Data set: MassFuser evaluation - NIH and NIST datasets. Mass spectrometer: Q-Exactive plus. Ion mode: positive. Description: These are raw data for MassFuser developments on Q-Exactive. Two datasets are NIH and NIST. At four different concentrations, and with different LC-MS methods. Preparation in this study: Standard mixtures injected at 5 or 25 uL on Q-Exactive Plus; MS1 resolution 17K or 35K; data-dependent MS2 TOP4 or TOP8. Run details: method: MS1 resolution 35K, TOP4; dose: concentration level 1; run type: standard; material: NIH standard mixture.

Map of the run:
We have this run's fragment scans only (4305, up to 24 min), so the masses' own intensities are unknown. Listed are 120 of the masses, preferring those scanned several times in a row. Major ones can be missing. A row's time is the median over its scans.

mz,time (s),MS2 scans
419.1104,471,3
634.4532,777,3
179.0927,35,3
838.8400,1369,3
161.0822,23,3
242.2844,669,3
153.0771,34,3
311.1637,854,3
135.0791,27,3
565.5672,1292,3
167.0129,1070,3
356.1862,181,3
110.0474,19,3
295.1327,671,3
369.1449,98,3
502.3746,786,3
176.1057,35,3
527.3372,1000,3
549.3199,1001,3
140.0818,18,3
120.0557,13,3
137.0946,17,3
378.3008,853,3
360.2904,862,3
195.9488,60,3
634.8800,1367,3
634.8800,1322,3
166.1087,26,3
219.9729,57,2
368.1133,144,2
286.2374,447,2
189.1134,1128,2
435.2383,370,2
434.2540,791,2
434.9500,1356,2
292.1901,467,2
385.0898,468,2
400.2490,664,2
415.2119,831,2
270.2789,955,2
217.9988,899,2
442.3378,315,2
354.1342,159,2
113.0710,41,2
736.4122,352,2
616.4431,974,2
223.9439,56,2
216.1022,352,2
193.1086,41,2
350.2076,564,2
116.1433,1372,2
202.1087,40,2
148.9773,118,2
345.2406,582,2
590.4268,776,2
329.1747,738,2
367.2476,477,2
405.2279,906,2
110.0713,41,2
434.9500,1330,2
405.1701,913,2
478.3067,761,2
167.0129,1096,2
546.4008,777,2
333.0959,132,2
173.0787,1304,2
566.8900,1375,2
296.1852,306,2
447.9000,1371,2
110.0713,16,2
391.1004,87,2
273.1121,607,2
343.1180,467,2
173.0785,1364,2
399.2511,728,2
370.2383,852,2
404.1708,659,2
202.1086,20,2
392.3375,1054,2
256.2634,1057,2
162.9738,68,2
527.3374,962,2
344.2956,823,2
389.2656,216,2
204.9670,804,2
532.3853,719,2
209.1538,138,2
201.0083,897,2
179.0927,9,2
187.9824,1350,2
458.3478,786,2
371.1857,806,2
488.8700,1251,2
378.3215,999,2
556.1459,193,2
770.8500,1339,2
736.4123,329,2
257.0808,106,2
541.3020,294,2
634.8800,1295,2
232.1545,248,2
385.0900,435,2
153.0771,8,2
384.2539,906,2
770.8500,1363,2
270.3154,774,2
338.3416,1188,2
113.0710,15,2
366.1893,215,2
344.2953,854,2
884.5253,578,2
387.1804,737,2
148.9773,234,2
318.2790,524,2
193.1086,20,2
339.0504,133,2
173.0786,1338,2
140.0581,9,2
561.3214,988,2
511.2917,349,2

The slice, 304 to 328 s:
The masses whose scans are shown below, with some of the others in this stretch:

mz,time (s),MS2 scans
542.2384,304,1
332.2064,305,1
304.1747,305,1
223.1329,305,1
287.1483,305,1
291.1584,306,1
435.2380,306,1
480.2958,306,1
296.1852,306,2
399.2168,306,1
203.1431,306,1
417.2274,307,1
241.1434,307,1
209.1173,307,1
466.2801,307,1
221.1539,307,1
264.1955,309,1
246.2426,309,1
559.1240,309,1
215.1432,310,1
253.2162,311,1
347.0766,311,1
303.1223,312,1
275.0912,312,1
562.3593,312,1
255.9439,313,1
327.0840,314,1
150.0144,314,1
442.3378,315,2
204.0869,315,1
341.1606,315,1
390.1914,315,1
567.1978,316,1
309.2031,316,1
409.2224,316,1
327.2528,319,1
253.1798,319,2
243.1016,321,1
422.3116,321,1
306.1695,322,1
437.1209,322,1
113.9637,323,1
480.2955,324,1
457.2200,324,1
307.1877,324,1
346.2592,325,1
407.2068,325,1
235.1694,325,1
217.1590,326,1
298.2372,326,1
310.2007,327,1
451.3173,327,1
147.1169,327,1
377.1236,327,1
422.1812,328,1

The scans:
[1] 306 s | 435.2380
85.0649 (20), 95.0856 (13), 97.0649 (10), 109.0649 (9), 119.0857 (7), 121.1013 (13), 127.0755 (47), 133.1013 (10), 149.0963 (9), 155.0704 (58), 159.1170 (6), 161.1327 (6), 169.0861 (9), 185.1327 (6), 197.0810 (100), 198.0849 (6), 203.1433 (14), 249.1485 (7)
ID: Likely Verrucosidinol, COc1c(C)c(C(C)(O)C(O)C(C)=CC(C)=CC2(C)OC(C)C3(C)OC23)oc(=O)c1C or a close isomer (C24H34O7, [M+H]+). Class: Pyrans.
Fragment ions: 85.0649 C5H9O+; 95.0856 C7H11+; 97.0649 C6H9O+; 109.0649 C7H9O+; 119.0857 C9H11+; 121.1013 C9H13+; 127.0755 C7H11O2+; 133.1013 C10H13+; 149.0963 C10H13O+; 155.0704 C8H11O3+; 159.1170 C12H15+; 161.1327 C12H17+; 169.0861 C9H13O3+; 185.1327 C14H17+; 197.0810 C10H13O4+; 203.1433 C14H19O+; 249.1485 C15H21O3+ loss of C9H14O4

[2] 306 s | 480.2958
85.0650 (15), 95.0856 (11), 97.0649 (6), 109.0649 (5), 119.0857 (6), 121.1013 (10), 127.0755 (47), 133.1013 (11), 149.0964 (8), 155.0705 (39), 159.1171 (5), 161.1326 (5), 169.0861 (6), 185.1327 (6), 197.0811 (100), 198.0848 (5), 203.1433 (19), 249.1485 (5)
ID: C26H42NO7+; most likely C26H38O7 as [M+NH4]+. No structure assigned. Class: Pyrans.
Fragment ions: 85.0650 C5H9O+; 95.0856 C7H11+; 97.0649 C6H9O+; 109.0649 C7H9O+; 119.0857 C9H11+; 121.1013 C9H13+; 127.0755 C7H11O2+; 133.1013 C10H13+; 149.0964 C10H13O+; 155.0705 C8H11O3+; 159.1171 C12H15+; 161.1326 C12H17+; 169.0861 C9H13O3+; 185.1327 C14H17+; 197.0811 C10H13O4+; 203.1433 C14H19O+; 249.1485 C15H21O3+
Structure candidates for C26H38O7 [M+NH4]+, most likely first: COc1c(C)c(C(C)(O)C=C(C)C(O)C(C)=CC2(C)OC(C)C3(C)C(C)OC23)oc(=O)c1C (in silico), p=11%; not listed, p=89%

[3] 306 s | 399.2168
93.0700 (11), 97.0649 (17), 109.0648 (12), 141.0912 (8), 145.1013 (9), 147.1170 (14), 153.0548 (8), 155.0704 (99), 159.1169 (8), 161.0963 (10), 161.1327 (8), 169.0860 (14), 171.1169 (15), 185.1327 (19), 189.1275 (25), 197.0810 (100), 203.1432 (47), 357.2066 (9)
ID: Elutes with scan 1, and together they fit one molecule, C24H34O7, as [M+H]+ there and [M+H-2H2O]+ here. So this ion is probably C24H31O5+.
Fragment ions: 93.0700 C7H9+; 97.0649 C6H9O+; 109.0648 C7H9O+; 141.0912 C8H13O2+; 145.1013 C11H13+; 147.1170 C11H15+; 153.0548 C8H9O3+; 155.0704 C8H11O3+; 159.1169 C12H15+; 161.0963 C11H13O+; 161.1327 C12H17+; 169.0860 C9H13O3+; 171.1169 C13H15+; 185.1327 C14H17+; 189.1275 C13H17O+; 197.0810 C10H13O4+; 203.1432 C14H19O+ loss of C10H12O4; 357.2066 C22H29O4+ loss of C2H2O
Structure candidates, most likely first: Penicyrone B, COc1c(C)c(C(C)(O)C=C(C)C(O)C(C)=CC2(C)OC(C)C3(C)OC23)oc(=O)c1C as [M+H-2H2O]+, p=22%; Verrucosidin, COc1c(C)c(C2(C)OC2C(C)=CC(C)=CC2(C)OC(C)C3(C)OC23)oc(=O)c1C as [M+H-H2O]+, p=19%; Verrucosidinol, COc1c(C)c(C(C)(O)C(O)C(C)=CC(C)=CC2(C)OC(C)C3(C)OC23)oc(=O)c1C as [M+H-2H2O]+, p=16%; not listed, p=43%

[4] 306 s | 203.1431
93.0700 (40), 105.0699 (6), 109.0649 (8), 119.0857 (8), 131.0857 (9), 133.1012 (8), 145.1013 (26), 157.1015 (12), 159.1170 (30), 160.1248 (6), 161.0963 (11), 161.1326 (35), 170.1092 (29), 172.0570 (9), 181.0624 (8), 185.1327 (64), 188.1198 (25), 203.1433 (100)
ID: Composition C14H19O+; not identified further.
Fragment ions: 93.0700 C7H9+ loss of C7H10O; 105.0699 C8H9+ loss of C6H10O; 109.0649 C7H9O+ loss of C7H10; 119.0857 C9H11+ loss of C5H8O; 131.0857 C10H11+ loss of C4H8O; 133.1012 C10H13+ loss of C4H6O; 145.1013 C11H13+ loss of C3H6O; 157.1015 C12H13+ loss of C2H6O; 159.1170 C12H15+ loss of C2H4O; 161.0963 C11H13O+ loss of C3H6; 161.1326 C12H17+ loss of C2H2O; 170.1092 C13H14+•; 185.1327 C14H17+ loss of H2O; 188.1198 C13H16O+•; 203.1433 C14H19O+ precursor

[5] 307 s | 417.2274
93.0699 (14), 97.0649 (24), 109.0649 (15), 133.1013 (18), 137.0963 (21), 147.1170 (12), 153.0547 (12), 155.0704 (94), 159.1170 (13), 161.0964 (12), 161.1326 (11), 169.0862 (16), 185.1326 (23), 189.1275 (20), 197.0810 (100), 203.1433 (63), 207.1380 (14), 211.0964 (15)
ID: Composition C24H33O6+; not identified further.
Fragment ions: 93.0699 C7H9+; 97.0649 C6H9O+; 109.0649 C7H9O+; 133.1013 C10H13+; 137.0963 C9H13O+; 147.1170 C11H15+; 153.0547 C8H9O3+; 155.0704 C8H11O3+; 159.1170 C12H15+; 161.0964 C11H13O+; 161.1326 C12H17+; 169.0862 C9H13O3+; 185.1326 C14H17+; 189.1275 C13H17O+; 197.0810 C10H13O4+; 203.1433 C14H19O+; 207.1380 C13H19O2+; 211.0964 C11H15O4+

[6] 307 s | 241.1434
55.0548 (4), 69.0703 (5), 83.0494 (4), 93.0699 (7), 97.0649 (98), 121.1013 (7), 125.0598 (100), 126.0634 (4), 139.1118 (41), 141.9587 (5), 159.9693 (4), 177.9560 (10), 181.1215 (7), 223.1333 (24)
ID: Composition C13H21O4+; not identified further.
Fragment ions: 55.0548 C4H7+ loss of C9H14O4; 69.0703 C5H9+ loss of C8H12O4; 93.0699 C7H9+ loss of C6H12O4; 97.0649 C6H9O+ loss of C7H12O3; 121.1013 C9H13+ loss of C4H8O4; 125.0598 C7H9O2+ loss of C6H12O2; 139.1118 C9H15O+ loss of C4H6O3; 223.1333 C13H19O3+ loss of H2O

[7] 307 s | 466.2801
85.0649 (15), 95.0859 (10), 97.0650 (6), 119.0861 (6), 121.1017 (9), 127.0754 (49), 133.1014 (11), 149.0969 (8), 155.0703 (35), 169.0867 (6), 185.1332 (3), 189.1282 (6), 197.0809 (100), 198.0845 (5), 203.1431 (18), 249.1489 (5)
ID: C25H40NO7+; most likely C25H36O7 as [M+NH4]+. No structure assigned. Class: Pyrans.
Fragment ions: 85.0649 C5H9O+; 95.0859 C7H11+; 97.0650 C6H9O+; 119.0861 C9H11+; 121.1017 C9H13+; 127.0754 C7H11O2+; 133.1014 C10H13+; 149.0969 C10H13O+; 155.0703 C8H11O3+; 169.0867 C9H13O3+; 189.1282 C13H17O+; 197.0809 C10H13O4+; 203.1431 C14H19O+; 249.1489 C15H21O3+
Structure candidates for C25H36O7 [M+NH4]+, most likely first: Methyl penicyrone, COc1c(C)c(C(C)(O)C=C(C)C(OC)C(C)=CC2(C)OC(C)C3(C)OC23)oc(=O)c1C, p=43%; Methyl isoverrucosidinol, COc1c(C)c(C(C)(O)C(OC)C(C)=CC(C)=CC2(C)OC(C)C3(C)OC23)oc(=O)c1C, p=22%; not listed, p=35%

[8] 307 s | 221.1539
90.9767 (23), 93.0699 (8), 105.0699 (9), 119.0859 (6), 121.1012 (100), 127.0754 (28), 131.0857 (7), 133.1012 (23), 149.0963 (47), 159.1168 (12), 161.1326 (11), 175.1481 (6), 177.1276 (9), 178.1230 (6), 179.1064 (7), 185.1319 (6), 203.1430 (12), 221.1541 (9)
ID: Composition C14H21O2+; not identified further.
Fragment ions: 93.0699 C7H9+ loss of C7H12O2; 105.0699 C8H9+ loss of C6H12O2; 119.0859 C9H11+ loss of C5H10O2; 121.1012 C9H13+ loss of C5H8O2; 127.0754 C7H11O2+ loss of C7H10; 131.0857 C10H11+ loss of C4H10O2; 133.1012 C10H13+ loss of C4H8O2; 149.0963 C10H13O+ loss of C4H8O; 159.1168 C12H15+ loss of C2H6O2; 161.1326 C12H17+ loss of C2H4O2; 175.1481 C13H19+ loss of CH2O2; 177.1276 C12H17O+ loss of C2H4O; 179.1064 C11H15O2+ loss of C3H6; 185.1319 C14H17+ loss of 2 H2O; 203.1430 C14H19O+ loss of H2O; 221.1541 C14H21O2+ precursor

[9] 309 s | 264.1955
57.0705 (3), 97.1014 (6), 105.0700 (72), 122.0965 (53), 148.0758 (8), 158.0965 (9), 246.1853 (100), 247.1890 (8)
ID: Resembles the [M+H]+ spectrum of 3-hydroxynonanoyl phenethylamine (CCCCCCC(O)CC(=O)NCCc1ccccc1, m/z 278.2115); the precursor differs by -CH2. Likely C16H25NO2, observed as [M+H]+. Probably one CH2 fewer (demethylated form or lower homolog); the site is not known.
Fragment ions: 57.0705 C4H9+; 97.1014 C7H13+ loss of C9H13NO2; 105.0700 C8H9+ loss of C8H17NO2; 122.0965 C8H12N+ loss of C8H14O2; 148.0758 C9H10NO+ loss of C7H16O; 246.1853 C16H24NO+ loss of H2O

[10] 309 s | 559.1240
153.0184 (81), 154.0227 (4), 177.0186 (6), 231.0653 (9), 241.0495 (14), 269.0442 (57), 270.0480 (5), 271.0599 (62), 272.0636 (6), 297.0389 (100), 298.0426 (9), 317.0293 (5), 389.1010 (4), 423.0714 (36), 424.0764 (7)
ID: [M+H]+ of Garcinia biflavonoid 1 (C30H22O11); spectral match. O=C1c2c(O)cc(O)c(C3C(=O)c4c(O)cc(O)cc4OC3c3ccc(O)cc3)c2OC(c2ccc(O)cc2)C1O Could also be O=C1C(O)c2c(O)cc(O)c(C3C(=O)c4c(O)cc(O)cc4OC3c3ccc(O)cc3)c2OC1c1ccc(O)cc1. Belongs to Phenylpropanoids and polyketides / Flavonoids.
Fragment ions: 153.0184 C7H5O4+; 177.0186 C9H5O4+; 231.0653 C13H11O4+; 241.0495 C14H9O4+; 269.0442 C15H9O5+; 271.0599 C15H11O5+; 297.0389 C16H9O6+; 317.0293 C15H9O8+; 389.1010 C23H17O6+ loss of C7H6O5; 423.0714 C22H15O9+ loss of C8H8O2

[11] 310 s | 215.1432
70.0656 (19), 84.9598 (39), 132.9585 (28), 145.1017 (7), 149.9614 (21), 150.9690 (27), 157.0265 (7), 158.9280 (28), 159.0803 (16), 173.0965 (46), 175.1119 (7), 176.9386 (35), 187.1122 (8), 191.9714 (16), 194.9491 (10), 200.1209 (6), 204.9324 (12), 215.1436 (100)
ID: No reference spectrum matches. No formula scored well. Mass differences fit C2H4 to 187.1122, C3H6 to 173.0965, C4H8 to 159.0803. Small ions: 145.1017 C11H13+.

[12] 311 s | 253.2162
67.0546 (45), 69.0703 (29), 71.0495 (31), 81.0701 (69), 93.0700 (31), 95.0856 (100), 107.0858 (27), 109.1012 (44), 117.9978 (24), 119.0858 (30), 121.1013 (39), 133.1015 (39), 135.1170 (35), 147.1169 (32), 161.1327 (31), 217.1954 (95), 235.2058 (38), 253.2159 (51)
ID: Composition C16H29O2+; not identified further.
Fragment ions: 67.0546 C5H7+ loss of C11H22O2; 69.0703 C5H9+ loss of C11H20O2; 71.0495 C4H7O+ loss of C12H22O; 81.0701 C6H9+ loss of C10H20O2; 93.0700 C7H9+ loss of C9H20O2; 95.0856 C7H11+ loss of C9H18O2; 107.0858 C8H11+ loss of C8H18O2; 109.1012 C8H13+ loss of C8H16O2; 119.0858 C9H11+; 121.1013 C9H13+ loss of C7H16O2; 133.1015 C10H13+; 135.1170 C10H15+ loss of C6H14O2; 217.1954 C16H25+ loss of 2 H2O; 235.2058 C16H27O+ loss of H2O; 253.2159 C16H29O2+ precursor

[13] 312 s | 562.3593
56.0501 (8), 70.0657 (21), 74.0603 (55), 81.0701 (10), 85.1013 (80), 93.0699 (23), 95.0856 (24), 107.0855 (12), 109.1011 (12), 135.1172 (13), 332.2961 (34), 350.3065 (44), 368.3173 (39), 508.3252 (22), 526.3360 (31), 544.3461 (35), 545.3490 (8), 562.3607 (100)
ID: Composition C28H52NO10+; not identified further. Class: Carboxylic acids and derivatives.
Fragment ions: 56.0501 C3H6N+; 70.0657 C4H8N+; 74.0603 C3H8NO+; 81.0701 C6H9+; 85.1013 C6H13+; 93.0699 C7H9+; 95.0856 C7H11+; 107.0855 C8H11+; 109.1011 C8H13+; 135.1172 C10H15+; 332.2961 C22H38NO+; 350.3065 C22H40NO2+; 368.3173 C22H42NO3+ loss of C6H10O7; 526.3360 C28H48NO8+ loss of 2 H2O; 562.3607 C28H52NO10+ precursor
Structure candidates for C28H51NO10 [M+H]+, most likely first: CCCCC(C)C(=O)C(CC(C)CC(O)CCCCCC(O)C(O)C(C)N)OC(=O)CC(CC(=O)O)C(=O)O, p=8%; CCCCC(C)C(=O)C(CC(C)CC(O)CCCCC(O)CC(O)C(C)N)OC(=O)CC(CC(=O)O)C(=O)O (in silico), p=4%; CCCCC(C)C(=O)C(CC(C)CCCCCCC(O)C(O)C(O)C(C)N)OC(=O)CC(CC(=O)O)C(=O)O (in silico), p=3%; not listed, p=85%

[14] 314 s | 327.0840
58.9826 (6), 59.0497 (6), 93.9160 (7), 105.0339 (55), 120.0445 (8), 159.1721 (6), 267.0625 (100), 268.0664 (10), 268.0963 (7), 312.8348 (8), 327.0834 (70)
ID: Tentative composition C16H16NaO6+.
Fragment ions: 59.0497 C3H7O+; 105.0339 C7H5O+; 267.0625 C14H12NaO4+ loss of C2H4O2; 327.0834 C16H16NaO6+ precursor

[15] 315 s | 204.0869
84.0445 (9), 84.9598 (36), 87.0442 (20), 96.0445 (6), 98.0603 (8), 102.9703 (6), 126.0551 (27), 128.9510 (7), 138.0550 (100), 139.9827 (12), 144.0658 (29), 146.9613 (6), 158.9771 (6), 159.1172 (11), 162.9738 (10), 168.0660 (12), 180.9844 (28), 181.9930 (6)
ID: Composition C8H14NO5+; not identified further.
Fragment ions: 84.0445 C4H6NO+ loss of C4H8O4; 87.0442 C4H7O2+ loss of C4H7NO3; 96.0445 C5H6NO+ loss of C3H8O4; 98.0603 C5H8NO+ loss of C3H6O4; 126.0551 C6H8NO2+ loss of C2H6O3; 138.0550 C7H8NO2+; 144.0658 C6H10NO3+ loss of C2H4O2; 168.0660 C8H10NO3+ loss of 2 H2O
Structure candidates for C8H15NO6 [M+H-H2O]+, most likely first: N-acetylglucosamine, CC(=O)NC1C(O)OC(CO)C(O)C1O, p=28%; N-Acetyl-D-Mannosamine, CC(=O)NC(C=O)C(O)C(O)C(O)CO, p=16%; not listed, p=56%

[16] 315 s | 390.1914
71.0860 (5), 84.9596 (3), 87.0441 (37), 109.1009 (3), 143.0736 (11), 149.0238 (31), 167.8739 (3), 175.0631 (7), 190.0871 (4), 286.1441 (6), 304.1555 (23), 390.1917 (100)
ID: Level 4: C21H28NO6+.
Fragment ions: 71.0860 C5H11+; 87.0441 C4H7O2+; 109.1009 C8H13+; 149.0238 C8H5O3+; 175.0631 C10H9NO2+•; 190.0871 C11H12NO2+; 286.1441 C17H20NO3+ loss of C4H8O3; 304.1555 C17H22NO4+ loss of C4H6O2; 390.1917 C21H28NO6+ precursor

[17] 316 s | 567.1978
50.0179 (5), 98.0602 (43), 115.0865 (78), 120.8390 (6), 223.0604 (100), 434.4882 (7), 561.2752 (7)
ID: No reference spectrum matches. Candidate ion formulas, none certain: C29H31N2O10+ 0.19. Small ions: 115.0865 C5H11N2O+, 98.0602 C5H8NO+.

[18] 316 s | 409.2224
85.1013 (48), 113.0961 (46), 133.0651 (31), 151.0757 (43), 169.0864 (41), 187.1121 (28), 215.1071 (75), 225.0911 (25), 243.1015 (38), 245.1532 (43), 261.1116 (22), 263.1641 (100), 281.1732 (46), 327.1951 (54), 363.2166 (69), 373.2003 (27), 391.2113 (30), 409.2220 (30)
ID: C22H33O7+; most likely C22H32O7 as [M+H]+. No structure assigned.
Fragment ions: 85.1013 C6H13+; 113.0961 C7H13O+; 133.0651 C9H9O+; 151.0757 C9H11O2+; 169.0864 C9H13O3+; 187.1121 C13H15O+; 215.1071 C14H15O2+ loss of C8H18O5; 245.1532 C16H21O2+ loss of C6H12O5; 261.1116 C15H17O4+ loss of C7H16O3; 263.1641 C16H23O3+ loss of C6H10O4; 327.1951 C21H27O3+; 363.2166 C21H31O5+ loss of CH2O2; 373.2003 C22H29O5+ loss of 2 H2O; 391.2113 C22H31O6+ loss of H2O; 409.2220 C22H33O7+ precursor
Structure candidates for C22H32O7 [M+H]+, most likely first: Trichodermatide A, CCCCCCC1OC23CCC(O)C4(O)OC5=C(C(=O)C(O)CC5)C(CC1O2)C34, p=41%; not listed, p=59%

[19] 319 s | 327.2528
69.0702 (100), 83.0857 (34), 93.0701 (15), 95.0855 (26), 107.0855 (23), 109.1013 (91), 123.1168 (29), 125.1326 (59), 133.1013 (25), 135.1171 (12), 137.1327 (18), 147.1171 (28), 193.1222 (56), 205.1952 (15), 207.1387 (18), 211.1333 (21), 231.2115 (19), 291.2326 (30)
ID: C19H35O4+; most likely C19H34O4 as [M+H]+. No structure assigned.
Fragment ions: 69.0702 C5H9+; 83.0857 C6H11+; 93.0701 C7H9+; 95.0855 C7H11+; 107.0855 C8H11+; 109.1013 C8H13+; 123.1168 C9H15+; 125.1326 C9H17+; 133.1013 C10H13+; 135.1171 C10H15+ loss of C9H20O4; 137.1327 C10H17+ loss of C9H18O4; 147.1171 C11H15+; 205.1952 C15H25+ loss of C4H10O4; 211.1333 C12H19O3+ loss of C7H16O; 231.2115 C17H27+; 291.2326 C19H31O2+ loss of 2 H2O

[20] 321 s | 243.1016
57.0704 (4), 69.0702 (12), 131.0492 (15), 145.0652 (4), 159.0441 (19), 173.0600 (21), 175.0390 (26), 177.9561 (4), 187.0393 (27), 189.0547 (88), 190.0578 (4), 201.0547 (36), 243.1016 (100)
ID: Composition C15H15O3+; not identified further. Class: Coumarins and derivatives.
Fragment ions: 57.0704 C4H9+ loss of C11H6O3; 69.0702 C5H9+ loss of C10H6O3; 131.0492 C9H7O+ loss of C6H8O2; 145.0652 C10H9O+ loss of C5H6O2; 159.0441 C10H7O2+ loss of C5H8O; 173.0600 C11H9O2+ loss of C4H6O; 175.0390 C10H7O3+ loss of C5H8; 187.0393 C11H7O3+ loss of C4H8; 189.0547 C11H9O3+ loss of C4H6; 201.0547 C12H9O3+ loss of C3H6; 243.1016 C15H15O3+ precursor

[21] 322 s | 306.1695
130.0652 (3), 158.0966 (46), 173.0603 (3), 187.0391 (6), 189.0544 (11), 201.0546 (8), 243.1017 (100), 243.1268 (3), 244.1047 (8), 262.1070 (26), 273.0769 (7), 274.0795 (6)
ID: Composition C17H24NO4+; not identified further. Class: Coumarins and derivatives.
Fragment ions: 158.0966 C11H12N+ loss of C6H12O4; 189.0544 C11H9O3+ loss of C6H15NO; 243.1017 C15H15O3+; 262.1070 C14H16NO4+ loss of C3H8

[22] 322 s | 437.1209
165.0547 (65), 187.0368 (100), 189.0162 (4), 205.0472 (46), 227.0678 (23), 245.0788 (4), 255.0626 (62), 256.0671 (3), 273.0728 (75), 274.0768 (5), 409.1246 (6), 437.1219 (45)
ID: Level 3: related to the [M+Na]+ ion of [7-methyl-6,8-dioxo-3-[(E)-prop-1-enyl]isochromen-7-yl] 4-hydroxy-2-methoxy-6-methylbenzoate, CC=CC1=CC2=CC(=O)C(C)(OC(=O)c3c(C)cc(O)cc3OC)C(=O)C2=CO1, with +H2O (+18.0106 Da). That gives C22H22NaO8+. The link is tentative.
Fragment ions: 165.0547 C9H9O3+; 187.0368 C9H8NaO3+; 205.0472 C9H10NaO4+; 227.0678 C12H12NaO3+; 245.0788 C12H14NaO4+ loss of C10H8O4; 255.0626 C13H12NaO4+ loss of C9H10O4; 273.0728 C13H14NaO5+ loss of C9H8O3; 437.1219 C22H22NaO8+ precursor

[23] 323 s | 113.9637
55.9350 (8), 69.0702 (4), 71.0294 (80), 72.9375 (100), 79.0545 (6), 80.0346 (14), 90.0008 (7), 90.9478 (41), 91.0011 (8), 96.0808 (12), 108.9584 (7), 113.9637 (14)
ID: Probably not a sample metabolite as such: iron adduct ion, FeC2H4NO+.

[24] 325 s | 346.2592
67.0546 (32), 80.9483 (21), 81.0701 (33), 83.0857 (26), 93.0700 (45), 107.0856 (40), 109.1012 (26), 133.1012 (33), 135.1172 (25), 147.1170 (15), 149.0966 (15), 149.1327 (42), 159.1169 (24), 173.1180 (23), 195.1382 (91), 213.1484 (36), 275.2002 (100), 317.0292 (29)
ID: C18H36NO5+; most likely C18H32O5 as [M+NH4]+. No structure assigned. Class: Fatty Acyls.
Fragment ions: 67.0546 C5H7+; 81.0701 C6H9+; 83.0857 C6H11+; 93.0700 C7H9+; 107.0856 C8H11+; 109.1012 C8H13+; 133.1012 C10H13+; 135.1172 C10H15+; 147.1170 C11H15+; 149.0966 C10H13O+; 149.1327 C11H17+; 159.1169 C12H15+; 173.1180 C9H17O3+ loss of C9H19NO2; 213.1484 C12H21O3+ loss of C6H15NO2; 275.2002 C18H27O2+

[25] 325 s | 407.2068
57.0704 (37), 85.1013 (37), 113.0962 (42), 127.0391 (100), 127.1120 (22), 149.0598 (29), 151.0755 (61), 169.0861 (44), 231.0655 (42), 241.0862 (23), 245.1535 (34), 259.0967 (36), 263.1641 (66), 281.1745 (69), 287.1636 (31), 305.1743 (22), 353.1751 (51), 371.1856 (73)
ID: C22H31O7+; most likely C22H30O7 as [M+H]+. No structure assigned.
Fragment ions: 57.0704 C4H9+; 85.1013 C6H13+; 113.0962 C7H13O+; 127.0391 C6H7O3+; 127.1120 C8H15O+; 149.0598 C9H9O2+; 151.0755 C9H11O2+; 169.0861 C9H13O3+; 231.0655 C13H11O4+ loss of C9H20O3; 245.1535 C16H21O2+ loss of C6H10O5; 259.0967 C15H15O4+ loss of C7H16O3; 263.1641 C16H23O3+ loss of C6H8O4; 281.1745 C16H25O4+ loss of C6H6O3; 287.1636 C18H23O3+ loss of C4H8O4; 305.1743 C18H25O4+ loss of C4H6O3; 353.1751 C22H25O4+ loss of 3 H2O; 371.1856 C22H27O5+ loss of 2 H2O
Structure candidates for C22H30O7 [M+H]+, most likely first: Trichopsistide B, CCCCCCC1OC23CCC(O)C4(O)Oc5cc(C)oc(=O)c5C(CC1O2)C34, p=17%; not listed, p=83%

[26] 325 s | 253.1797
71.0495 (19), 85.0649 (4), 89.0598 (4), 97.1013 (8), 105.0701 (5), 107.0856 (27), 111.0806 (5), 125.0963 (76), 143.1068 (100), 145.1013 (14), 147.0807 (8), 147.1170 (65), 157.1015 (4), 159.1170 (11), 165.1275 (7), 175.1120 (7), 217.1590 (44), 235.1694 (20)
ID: Composition C15H25O3+; not identified further.
Fragment ions: 71.0495 C4H7O+ loss of C11H18O2; 85.0649 C5H9O+ loss of C10H16O2; 97.1013 C7H13+ loss of C8H12O3; 105.0701 C8H9+ loss of C7H16O3; 107.0856 C8H11+ loss of C7H14O3; 111.0806 C7H11O+ loss of C8H14O2; 125.0963 C8H13O+ loss of C7H12O2; 143.1068 C8H15O2+ loss of C7H10O; 147.1170 C11H15+ loss of C4H10O3; 157.1015 C12H13+; 159.1170 C12H15+; 165.1275 C11H17O+ loss of C4H8O2; 175.1120 C12H15O+; 217.1590 C15H21O+ loss of 2 H2O; 235.1694 C15H23O2+ loss of H2O

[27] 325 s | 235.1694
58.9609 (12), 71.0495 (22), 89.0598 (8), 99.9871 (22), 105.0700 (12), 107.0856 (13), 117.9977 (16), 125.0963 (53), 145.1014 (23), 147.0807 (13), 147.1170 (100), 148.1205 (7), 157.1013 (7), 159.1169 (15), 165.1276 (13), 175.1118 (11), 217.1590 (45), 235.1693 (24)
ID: Composition C15H23O2+; not identified further.
Fragment ions: 71.0495 C4H7O+ loss of C11H16O; 105.0700 C8H9+ loss of C7H14O2; 107.0856 C8H11+ loss of C7H12O2; 125.0963 C8H13O+ loss of C7H10O; 145.1014 C11H13+ loss of C4H10O2; 147.0807 C10H11O+ loss of C5H12O; 147.1170 C11H15+ loss of C4H8O2; 157.1013 C12H13+; 159.1169 C12H15+ loss of C3H8O2; 165.1276 C11H17O+ loss of C4H6O; 175.1118 C12H15O+ loss of C3H8O; 217.1590 C15H21O+ loss of H2O; 235.1693 C15H23O2+ precursor

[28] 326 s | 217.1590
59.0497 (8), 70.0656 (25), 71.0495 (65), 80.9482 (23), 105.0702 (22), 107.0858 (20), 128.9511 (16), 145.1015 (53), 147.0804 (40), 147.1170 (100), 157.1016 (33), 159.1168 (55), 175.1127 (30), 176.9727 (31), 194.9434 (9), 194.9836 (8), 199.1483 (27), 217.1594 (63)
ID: The ion is best explained as C15H21O+.
Fragment ions: 59.0497 C3H7O+ loss of C12H14; 71.0495 C4H7O+ loss of C11H14; 105.0702 C8H9+ loss of C7H12O; 107.0858 C8H11+ loss of C7H10O; 145.1015 C11H13+ loss of C4H8O; 147.0804 C10H11O+ loss of C5H10; 147.1170 C11H15+ loss of C4H6O; 157.1016 C12H13+ loss of C3H8O; 159.1168 C12H15+ loss of C3H6O; 175.1127 C12H15O+ loss of C3H6; 199.1483 C15H19+ loss of H2O; 217.1594 C15H21O+ precursor

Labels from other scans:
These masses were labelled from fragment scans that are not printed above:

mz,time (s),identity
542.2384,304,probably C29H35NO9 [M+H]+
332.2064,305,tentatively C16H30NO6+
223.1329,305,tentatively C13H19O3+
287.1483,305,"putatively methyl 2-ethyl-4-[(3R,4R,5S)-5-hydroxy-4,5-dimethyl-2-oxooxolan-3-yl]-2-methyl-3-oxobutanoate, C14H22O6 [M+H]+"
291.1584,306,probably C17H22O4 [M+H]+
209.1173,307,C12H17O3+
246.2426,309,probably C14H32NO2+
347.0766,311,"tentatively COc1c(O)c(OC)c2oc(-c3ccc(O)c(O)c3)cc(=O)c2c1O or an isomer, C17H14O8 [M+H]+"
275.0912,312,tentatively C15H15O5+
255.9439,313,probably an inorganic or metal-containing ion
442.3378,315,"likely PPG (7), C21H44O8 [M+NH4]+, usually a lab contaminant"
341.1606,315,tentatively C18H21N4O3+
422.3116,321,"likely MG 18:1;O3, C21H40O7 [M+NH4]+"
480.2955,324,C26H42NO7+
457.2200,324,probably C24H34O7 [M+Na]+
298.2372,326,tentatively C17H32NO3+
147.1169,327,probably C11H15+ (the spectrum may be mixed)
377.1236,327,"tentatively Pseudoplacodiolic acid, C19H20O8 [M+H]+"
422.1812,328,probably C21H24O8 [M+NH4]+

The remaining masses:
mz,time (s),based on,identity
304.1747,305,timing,probably [M+NH4]+ of the molecule that gives 287.1483 (C14H22O6)
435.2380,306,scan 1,"likely Verrucosidinol or an isomer, C24H34O7 [M+H]+"
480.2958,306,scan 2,probably C26H38O7 [M+NH4]+
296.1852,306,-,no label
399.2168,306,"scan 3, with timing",probably [M+H-2H2O]+ of the molecule that gives 435.2380 (likely Verrucosidinol or an isomer)
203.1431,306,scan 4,C14H19O+
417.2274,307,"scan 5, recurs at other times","C24H33O6+ (perhaps background, or a peak's tail)"
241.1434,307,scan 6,C13H21O4+
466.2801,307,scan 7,probably C25H36O7 [M+NH4]+
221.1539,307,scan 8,C14H21O2+
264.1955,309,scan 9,probably C16H25NO2 [M+H]+
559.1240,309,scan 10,"putatively Garcinia biflavonoid 1 or an isomer, C30H22O11 [M+H]+"
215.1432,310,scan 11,no label
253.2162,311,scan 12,C16H29O2+
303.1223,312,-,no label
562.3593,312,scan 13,C28H52NO10+
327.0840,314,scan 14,tentatively C16H16NaO6+
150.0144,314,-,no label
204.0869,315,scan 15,C8H14NO5+
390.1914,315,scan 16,C21H28NO6+
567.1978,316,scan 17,no label
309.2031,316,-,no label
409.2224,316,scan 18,probably C22H32O7 [M+H]+
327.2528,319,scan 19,probably C19H34O4 [M+H]+
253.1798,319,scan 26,C15H25O3+
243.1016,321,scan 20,C15H15O3+
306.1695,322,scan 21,C17H24NO4+
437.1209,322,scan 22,C22H22NaO8+
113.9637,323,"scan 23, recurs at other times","probably an iron adduct ion (perhaps background, or a peak's tail)"
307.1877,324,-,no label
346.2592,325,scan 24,probably C18H32O5 [M+NH4]+
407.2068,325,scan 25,probably C22H30O7 [M+H]+
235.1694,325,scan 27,C15H23O2+
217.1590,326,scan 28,C15H21O+
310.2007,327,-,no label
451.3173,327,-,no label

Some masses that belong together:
- At 305 s, 2 masses probably come from one molecule, putatively methyl 2-ethyl-4-[(3R,4R,5S)-5-hydroxy-4,5-dimethyl-2-oxooxolan-3-yl]-2-methyl-3-oxobutanoate (C14H22O6): 287.1483 [M+H]+ and 304.1747 [M+NH4]+.
- At 306 s, 2 masses probably come from one molecule, likely Verrucosidinol or an isomer (C24H34O7): 435.2380 [M+H]+ and 399.2168 [M+H-2H2O]+.